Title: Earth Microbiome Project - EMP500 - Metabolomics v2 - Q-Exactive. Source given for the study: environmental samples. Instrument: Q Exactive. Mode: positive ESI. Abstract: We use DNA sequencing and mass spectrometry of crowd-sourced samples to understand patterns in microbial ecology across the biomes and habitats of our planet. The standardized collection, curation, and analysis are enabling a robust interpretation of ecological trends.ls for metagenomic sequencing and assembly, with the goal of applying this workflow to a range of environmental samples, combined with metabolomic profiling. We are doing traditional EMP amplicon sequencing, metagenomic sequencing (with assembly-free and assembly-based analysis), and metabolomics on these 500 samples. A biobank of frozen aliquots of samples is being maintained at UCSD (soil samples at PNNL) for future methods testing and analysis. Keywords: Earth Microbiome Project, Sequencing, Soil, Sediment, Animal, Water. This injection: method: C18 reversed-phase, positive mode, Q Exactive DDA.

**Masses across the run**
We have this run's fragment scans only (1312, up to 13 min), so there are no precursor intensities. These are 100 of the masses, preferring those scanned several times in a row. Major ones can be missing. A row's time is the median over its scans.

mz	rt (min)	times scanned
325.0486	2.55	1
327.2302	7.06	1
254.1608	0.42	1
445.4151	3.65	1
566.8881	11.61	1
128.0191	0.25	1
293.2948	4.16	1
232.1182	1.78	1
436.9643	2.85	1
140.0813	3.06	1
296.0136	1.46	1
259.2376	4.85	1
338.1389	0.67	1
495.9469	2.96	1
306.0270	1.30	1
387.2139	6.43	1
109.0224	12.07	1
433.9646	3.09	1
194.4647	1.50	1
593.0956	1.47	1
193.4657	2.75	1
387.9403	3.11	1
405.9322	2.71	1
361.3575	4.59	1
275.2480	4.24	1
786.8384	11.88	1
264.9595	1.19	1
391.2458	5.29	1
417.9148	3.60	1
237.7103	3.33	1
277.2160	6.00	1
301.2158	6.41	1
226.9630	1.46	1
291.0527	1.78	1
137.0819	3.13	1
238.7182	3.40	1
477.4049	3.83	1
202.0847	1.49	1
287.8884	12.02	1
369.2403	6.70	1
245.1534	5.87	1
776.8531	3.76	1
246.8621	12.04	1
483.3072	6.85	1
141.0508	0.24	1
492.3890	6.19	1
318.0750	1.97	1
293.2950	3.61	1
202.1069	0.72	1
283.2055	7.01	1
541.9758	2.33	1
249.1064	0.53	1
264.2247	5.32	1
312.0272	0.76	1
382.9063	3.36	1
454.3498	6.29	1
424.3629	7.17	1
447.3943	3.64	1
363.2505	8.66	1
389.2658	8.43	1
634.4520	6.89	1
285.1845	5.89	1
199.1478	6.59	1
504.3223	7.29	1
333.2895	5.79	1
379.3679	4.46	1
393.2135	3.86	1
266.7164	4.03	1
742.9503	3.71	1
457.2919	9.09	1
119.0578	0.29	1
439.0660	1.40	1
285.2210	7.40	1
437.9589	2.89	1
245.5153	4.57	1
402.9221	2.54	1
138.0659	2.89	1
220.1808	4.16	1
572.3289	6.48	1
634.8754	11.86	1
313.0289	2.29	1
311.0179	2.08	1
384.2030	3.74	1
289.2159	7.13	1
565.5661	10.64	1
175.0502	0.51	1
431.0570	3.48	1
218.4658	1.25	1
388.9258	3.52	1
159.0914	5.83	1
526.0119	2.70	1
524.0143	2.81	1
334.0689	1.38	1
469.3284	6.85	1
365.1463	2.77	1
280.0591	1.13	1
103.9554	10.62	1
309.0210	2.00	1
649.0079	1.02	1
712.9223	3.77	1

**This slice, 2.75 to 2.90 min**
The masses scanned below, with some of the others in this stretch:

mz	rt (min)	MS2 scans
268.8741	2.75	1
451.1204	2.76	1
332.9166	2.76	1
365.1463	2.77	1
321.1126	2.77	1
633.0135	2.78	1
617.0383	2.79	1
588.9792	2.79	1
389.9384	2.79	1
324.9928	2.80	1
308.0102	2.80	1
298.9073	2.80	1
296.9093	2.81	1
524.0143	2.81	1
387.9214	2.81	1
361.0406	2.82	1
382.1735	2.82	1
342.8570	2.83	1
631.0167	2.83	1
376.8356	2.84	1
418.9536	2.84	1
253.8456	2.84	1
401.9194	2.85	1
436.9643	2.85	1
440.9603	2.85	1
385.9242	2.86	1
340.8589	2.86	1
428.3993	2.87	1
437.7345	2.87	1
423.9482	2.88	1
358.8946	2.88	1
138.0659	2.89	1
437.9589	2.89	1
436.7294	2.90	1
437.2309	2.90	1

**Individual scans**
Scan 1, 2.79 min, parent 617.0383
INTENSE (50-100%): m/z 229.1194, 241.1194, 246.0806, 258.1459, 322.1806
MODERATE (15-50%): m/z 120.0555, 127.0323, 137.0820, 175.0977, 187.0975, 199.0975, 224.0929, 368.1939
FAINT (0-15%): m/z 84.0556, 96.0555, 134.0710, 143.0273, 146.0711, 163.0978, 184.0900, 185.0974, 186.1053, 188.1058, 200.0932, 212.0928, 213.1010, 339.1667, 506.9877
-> Fragments with one fitting formula: 163.0978 C8H11N4+, 146.0711 C8H8N3+, 137.0820 C6H9N4+, 134.0710 C7H8N3+, 120.0555 C6H6N3+, 96.0555 C4H6N3+, 84.0556 C3H6N3+. No confident formula. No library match.

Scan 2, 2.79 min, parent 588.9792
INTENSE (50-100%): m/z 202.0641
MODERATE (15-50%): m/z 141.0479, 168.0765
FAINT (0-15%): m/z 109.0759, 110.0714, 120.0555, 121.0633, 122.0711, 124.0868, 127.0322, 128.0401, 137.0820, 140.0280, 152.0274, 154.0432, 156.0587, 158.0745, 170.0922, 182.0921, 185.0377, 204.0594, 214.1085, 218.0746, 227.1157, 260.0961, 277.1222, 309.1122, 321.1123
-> Fragments with one fitting formula: 170.0922 C7H12N3O2+, 168.0765 C7H10N3O2+, 137.0820 C6H9N4+, 122.0711 C6H8N3+, 120.0555 C6H6N3+, 109.0759 C6H9N2+. No confident formula. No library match.

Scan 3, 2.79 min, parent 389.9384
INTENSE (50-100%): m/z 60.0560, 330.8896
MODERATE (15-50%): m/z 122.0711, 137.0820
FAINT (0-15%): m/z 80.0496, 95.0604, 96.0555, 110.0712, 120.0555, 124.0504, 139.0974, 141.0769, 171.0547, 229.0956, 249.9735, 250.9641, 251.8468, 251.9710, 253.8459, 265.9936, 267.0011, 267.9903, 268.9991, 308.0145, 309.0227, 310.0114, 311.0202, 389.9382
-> Fragments with one fitting formula: 137.0820 C6H9N4+, 122.0711 C6H8N3+, 120.0555 C6H6N3+. No confident formula. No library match.

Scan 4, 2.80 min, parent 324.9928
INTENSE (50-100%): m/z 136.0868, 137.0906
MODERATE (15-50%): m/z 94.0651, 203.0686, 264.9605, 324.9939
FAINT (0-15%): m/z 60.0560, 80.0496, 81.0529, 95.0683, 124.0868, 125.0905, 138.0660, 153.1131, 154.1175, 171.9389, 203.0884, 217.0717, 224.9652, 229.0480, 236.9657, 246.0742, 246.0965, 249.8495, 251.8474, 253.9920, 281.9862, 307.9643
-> Ion formula C11H10BrN4O3+; adduct and structure open. This scan alone may not settle the call.

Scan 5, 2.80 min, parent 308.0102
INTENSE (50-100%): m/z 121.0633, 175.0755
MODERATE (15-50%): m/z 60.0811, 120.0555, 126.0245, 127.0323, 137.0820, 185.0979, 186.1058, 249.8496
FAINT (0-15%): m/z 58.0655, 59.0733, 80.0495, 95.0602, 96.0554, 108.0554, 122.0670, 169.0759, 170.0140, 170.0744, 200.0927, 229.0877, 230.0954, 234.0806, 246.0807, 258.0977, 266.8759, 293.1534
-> Fragments with one fitting formula: 60.0811 C3H10N+, 58.0655 C3H8N+. No confident formula. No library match.

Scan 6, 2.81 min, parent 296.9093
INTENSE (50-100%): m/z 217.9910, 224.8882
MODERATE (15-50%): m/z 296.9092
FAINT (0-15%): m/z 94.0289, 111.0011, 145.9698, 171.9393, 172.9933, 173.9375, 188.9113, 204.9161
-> Likely inorganic or metal-containing ion.

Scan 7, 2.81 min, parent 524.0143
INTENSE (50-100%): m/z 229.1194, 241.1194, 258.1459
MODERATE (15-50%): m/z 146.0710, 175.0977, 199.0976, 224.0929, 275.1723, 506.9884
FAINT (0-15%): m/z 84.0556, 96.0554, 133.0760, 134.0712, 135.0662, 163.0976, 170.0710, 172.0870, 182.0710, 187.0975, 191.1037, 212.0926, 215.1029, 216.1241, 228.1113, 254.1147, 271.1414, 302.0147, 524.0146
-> Precursor loses NH3 to 506.9884. Fragments with one fitting formula: 163.0976 C8H11N4+, 146.0710 C8H8N3+, 134.0712 C7H8N3+, 96.0554 C4H6N3+, 84.0556 C3H6N3+. No confident formula. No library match.

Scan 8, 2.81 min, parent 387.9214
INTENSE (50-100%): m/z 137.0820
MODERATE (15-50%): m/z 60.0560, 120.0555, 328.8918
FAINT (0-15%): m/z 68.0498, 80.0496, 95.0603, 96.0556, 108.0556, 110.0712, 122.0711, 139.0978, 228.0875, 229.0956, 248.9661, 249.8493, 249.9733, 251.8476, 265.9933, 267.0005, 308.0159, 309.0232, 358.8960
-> Ion C11H10Br2N5O+, likely [M+H]+ of C11H9Br2N5O; structure open. What was isolated is the M+2 isotope of that ion.

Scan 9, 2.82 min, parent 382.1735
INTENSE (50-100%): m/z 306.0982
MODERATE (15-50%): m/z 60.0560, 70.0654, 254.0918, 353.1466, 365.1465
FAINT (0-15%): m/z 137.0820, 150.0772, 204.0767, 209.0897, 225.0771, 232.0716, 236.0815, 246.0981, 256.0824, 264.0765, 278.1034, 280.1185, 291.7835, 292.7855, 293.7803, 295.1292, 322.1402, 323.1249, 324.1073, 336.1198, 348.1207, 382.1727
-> Best ion formula, uncertain: C17H20N9O2+. Another ion of the same compound would help confirm this.
Peak formulas, by exact mass: 70.0654 = C4H8N+ | 137.0820 = C6H9N4+ | 150.0772 = C6H8N5+ | 204.0767 = C10H10N3O2+ | 246.0981 = C11H12N5O2+ | 256.0824 = C12H10N5O2+ | 278.1034 = C15H12N5O+ | 280.1185 = C15H14N5O+ | 295.1292 = C15H15N6O+ loss of C2H5N3O | 322.1402 = C16H16N7O+ loss of CH4N2O | 323.1249 = C16H15N6O2+ loss of CH5N3 | 324.1073 = C14H12N8O2+• | 336.1198 = C16H14N7O2+ loss of CH6N2 | 353.1466 = C16H17N8O2+ loss of CH3N | 365.1465 = C17H17N8O2+ loss of NH3 | 382.1727 = precursor

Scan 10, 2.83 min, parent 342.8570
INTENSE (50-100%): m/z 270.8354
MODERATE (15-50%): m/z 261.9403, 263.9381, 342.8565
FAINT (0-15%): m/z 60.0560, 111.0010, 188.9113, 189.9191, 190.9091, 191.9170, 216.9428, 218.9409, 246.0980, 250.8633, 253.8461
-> Likely inorganic or metal-containing ion.

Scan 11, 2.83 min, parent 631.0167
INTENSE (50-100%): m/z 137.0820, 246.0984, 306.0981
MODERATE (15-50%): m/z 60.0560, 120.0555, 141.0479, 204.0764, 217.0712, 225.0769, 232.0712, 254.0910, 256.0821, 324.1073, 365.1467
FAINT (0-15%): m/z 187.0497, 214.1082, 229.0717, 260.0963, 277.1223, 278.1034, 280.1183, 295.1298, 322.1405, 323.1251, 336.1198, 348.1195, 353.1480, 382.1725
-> Fragments with one fitting formula: 137.0820 C6H9N4+, 120.0555 C6H6N3+. No confident formula. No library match.

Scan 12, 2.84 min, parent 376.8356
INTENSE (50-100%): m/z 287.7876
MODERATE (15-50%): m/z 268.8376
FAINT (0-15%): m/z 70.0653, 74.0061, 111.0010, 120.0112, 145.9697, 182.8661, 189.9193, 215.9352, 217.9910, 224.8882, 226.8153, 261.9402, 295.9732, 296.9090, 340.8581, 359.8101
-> Likely inorganic or metal-containing ion.

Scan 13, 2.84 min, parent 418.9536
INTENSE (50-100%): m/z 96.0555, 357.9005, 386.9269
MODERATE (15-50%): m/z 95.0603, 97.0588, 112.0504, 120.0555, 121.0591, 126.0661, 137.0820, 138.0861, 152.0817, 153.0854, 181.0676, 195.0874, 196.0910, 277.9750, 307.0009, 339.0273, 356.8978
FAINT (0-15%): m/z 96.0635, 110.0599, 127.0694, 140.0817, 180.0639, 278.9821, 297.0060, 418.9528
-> Precursor loses CH4O to 386.9269. Fragments with one fitting formula: 152.0817 C7H10N3O+, 140.0817 C6H10N3O+, 137.0820 C6H9N4+, 126.0661 C5H8N3O+, 120.0555 C6H6N3+, 112.0504 C4H6N3O+, 110.0599 C6H8NO+, 96.0555 C4H6N3+, 95.0603 C5H7N2+. No confident formula. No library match.

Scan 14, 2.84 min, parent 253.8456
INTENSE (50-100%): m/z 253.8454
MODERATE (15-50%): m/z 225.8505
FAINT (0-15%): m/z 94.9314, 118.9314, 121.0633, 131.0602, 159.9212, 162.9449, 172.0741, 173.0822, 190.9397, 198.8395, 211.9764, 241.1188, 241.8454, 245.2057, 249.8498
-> Likely inorganic or metal-containing ion.

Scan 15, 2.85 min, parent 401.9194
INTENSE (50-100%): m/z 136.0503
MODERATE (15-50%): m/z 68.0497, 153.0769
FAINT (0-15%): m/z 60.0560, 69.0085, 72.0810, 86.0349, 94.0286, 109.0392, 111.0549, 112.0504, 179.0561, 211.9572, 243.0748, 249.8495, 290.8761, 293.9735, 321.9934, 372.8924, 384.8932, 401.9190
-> Ion C11H10Br2N5O2+, likely [M+H]+ of C11H9Br2N5O2; structure open. Likely class: Carboxylic acids and derivatives.
Ranked candidates for C11H9Br2N5O2 [M+H]+: NC1=NC(=O)C(=CC2CNC(=O)c3cc(Br)c(Br)n32)N1 (in silico) (16%) | something else (84%)
Peak formulas, by exact mass: 68.0497 = C4H6N+ | 94.0286 = C5H4NO+ | 136.0503 = C6H6N3O+ | 153.0769 = C6H9N4O+ | 179.0561 = C7H7N4O2+ | 249.8495 = C5H2Br2NO+ | 372.8924 = C10H7Br2N4O2+ loss of CH3N | 401.9190 = precursor

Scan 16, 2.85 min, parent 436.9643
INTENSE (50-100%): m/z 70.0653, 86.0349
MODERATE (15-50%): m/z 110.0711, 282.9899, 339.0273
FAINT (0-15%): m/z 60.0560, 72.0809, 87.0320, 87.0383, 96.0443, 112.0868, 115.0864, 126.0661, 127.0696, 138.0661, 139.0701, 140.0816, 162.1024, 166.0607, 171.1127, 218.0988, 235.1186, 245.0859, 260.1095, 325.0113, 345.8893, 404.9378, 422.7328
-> Precursor loses CH4O to 404.9378. Fragments with one fitting formula: 171.1127 C8H15N2O2+, 162.1024 C9H12N3+, 140.0816 C6H10N3O+, 138.0661 C6H8N3O+, 126.0661 C5H8N3O+, 115.0864 C5H11N2O+, 112.0868 C5H10N3+, 110.0711 C5H8N3+, 96.0443 C5H6NO+, 72.0809 C4H10N+, 70.0653 C4H8N+. No confident formula. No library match.

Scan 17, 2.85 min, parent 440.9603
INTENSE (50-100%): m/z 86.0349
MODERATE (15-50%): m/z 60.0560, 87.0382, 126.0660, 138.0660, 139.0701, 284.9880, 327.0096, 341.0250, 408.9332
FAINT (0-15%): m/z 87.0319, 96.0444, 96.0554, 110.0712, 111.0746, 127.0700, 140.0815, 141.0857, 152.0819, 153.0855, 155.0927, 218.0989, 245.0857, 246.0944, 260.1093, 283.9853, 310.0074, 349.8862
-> Precursor loses CH4O to 408.9332. Fragments with one fitting formula: 155.0927 C6H11N4O+, 152.0819 C7H10N3O+, 140.0815 C6H10N3O+, 138.0660 C6H8N3O+, 126.0660 C5H8N3O+, 110.0712 C5H8N3+, 96.0554 C4H6N3+, 96.0444 C5H6NO+. No confident formula. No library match.

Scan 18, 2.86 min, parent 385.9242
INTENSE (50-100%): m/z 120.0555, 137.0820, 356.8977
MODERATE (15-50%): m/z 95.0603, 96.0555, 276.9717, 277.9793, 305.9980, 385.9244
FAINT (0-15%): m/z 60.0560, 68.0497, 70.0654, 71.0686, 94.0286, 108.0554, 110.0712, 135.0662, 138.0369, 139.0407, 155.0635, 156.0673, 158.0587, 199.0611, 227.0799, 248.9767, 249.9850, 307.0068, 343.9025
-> Ion C11H10Br2N5O+, likely [M+H]+ of C11H9Br2N5O; structure open.
Ranked candidates for C11H9Br2N5O [M+H]+: Stevensine, Nc1nc(C2=CCNC(=O)c3[nH]c(Br)c(Br)c32)c[nH]1 (10%) | something else (90%)
Peak formulas, by exact mass: 68.0497 = C4H6N+ | 70.0654 = C4H8N+ | 95.0603 = C5H7N2+ | 96.0555 = C4H6N3+ | 108.0554 = C5H6N3+ | 120.0555 = C6H6N3+ | 137.0820 = C6H9N4+ | 199.0611 = C10H7N4O+ | 248.9767 = C9H6BrN4+ | 276.9717 = C10H6BrN4O+ | 277.9793 = C10H7BrN4O+• | 305.9980 = C11H9BrN5O+ loss of HBr | 343.9025 = C10H8Br2N3O+ loss of CH2N2 | 356.8977 = C10H7Br2N4O+ loss of CH3N | 385.9244 = precursor

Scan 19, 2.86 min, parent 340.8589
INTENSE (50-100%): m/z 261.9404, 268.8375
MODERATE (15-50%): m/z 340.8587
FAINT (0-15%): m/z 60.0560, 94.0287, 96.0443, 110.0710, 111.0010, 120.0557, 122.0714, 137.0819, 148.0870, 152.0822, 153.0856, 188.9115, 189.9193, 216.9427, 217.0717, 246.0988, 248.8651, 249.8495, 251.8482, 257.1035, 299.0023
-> Likely inorganic or metal-containing ion.

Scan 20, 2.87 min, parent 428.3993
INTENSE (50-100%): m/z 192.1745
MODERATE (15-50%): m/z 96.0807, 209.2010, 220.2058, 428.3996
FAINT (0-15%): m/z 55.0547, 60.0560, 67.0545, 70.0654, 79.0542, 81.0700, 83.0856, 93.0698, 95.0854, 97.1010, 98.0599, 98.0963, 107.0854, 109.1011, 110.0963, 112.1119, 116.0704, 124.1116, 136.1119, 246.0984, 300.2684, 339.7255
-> Best ion formula, uncertain: C28H50N3+.
Peak formulas, by exact mass: 67.0545 = C5H7+ | 95.0854 = C7H11+ | 96.0807 = C6H10N+ | 98.0963 = C6H12N+ | 110.0963 = C7H12N+ | 112.1119 = C7H14N+ | 192.1745 = C13H22N+ | 209.2010 = C13H25N2+ | 220.2058 = C15H26N+ | 428.3996 = precursor

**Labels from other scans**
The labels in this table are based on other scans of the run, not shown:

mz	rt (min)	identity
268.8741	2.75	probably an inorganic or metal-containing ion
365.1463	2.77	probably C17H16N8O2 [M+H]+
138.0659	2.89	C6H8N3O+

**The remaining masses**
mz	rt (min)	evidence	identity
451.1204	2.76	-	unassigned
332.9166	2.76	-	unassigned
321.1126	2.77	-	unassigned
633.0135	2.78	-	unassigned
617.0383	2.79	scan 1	unassigned
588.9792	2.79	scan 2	unassigned
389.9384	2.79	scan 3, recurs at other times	unassigned (perhaps background, or a peak's tail)
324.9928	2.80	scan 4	probably C11H10BrN4O3+
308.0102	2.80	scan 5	unassigned
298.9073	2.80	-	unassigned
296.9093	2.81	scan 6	probably an inorganic or metal-containing ion
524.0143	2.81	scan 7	unassigned
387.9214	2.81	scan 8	perhaps an isotope peak of C11H10Br2N5O+
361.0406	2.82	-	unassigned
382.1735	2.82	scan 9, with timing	probably [M+NH4]+ of the molecule that gives 365.1463 (C17H16N8O2)
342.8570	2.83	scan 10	probably an inorganic or metal-containing ion
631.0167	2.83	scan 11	unassigned
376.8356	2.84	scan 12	probably an inorganic or metal-containing ion
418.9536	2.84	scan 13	unassigned
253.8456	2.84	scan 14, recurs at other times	probably an inorganic or metal-containing ion (perhaps background, or a peak's tail)
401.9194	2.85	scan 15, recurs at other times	probably C11H9Br2N5O2 [M+H]+ (perhaps background, or a peak's tail)
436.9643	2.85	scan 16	unassigned
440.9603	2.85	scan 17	unassigned
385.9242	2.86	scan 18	probably C11H9Br2N5O [M+H]+
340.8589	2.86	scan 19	probably an inorganic or metal-containing ion
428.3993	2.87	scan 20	tentatively C28H50N3+
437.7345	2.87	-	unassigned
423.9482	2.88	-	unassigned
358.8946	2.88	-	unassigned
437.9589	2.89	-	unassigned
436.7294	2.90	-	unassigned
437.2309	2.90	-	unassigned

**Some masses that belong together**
- At 2.77 min, 2 masses probably come from one molecule, C17H16N8O2: 365.1463 [M+H]+ and 382.1735 [M+NH4]+.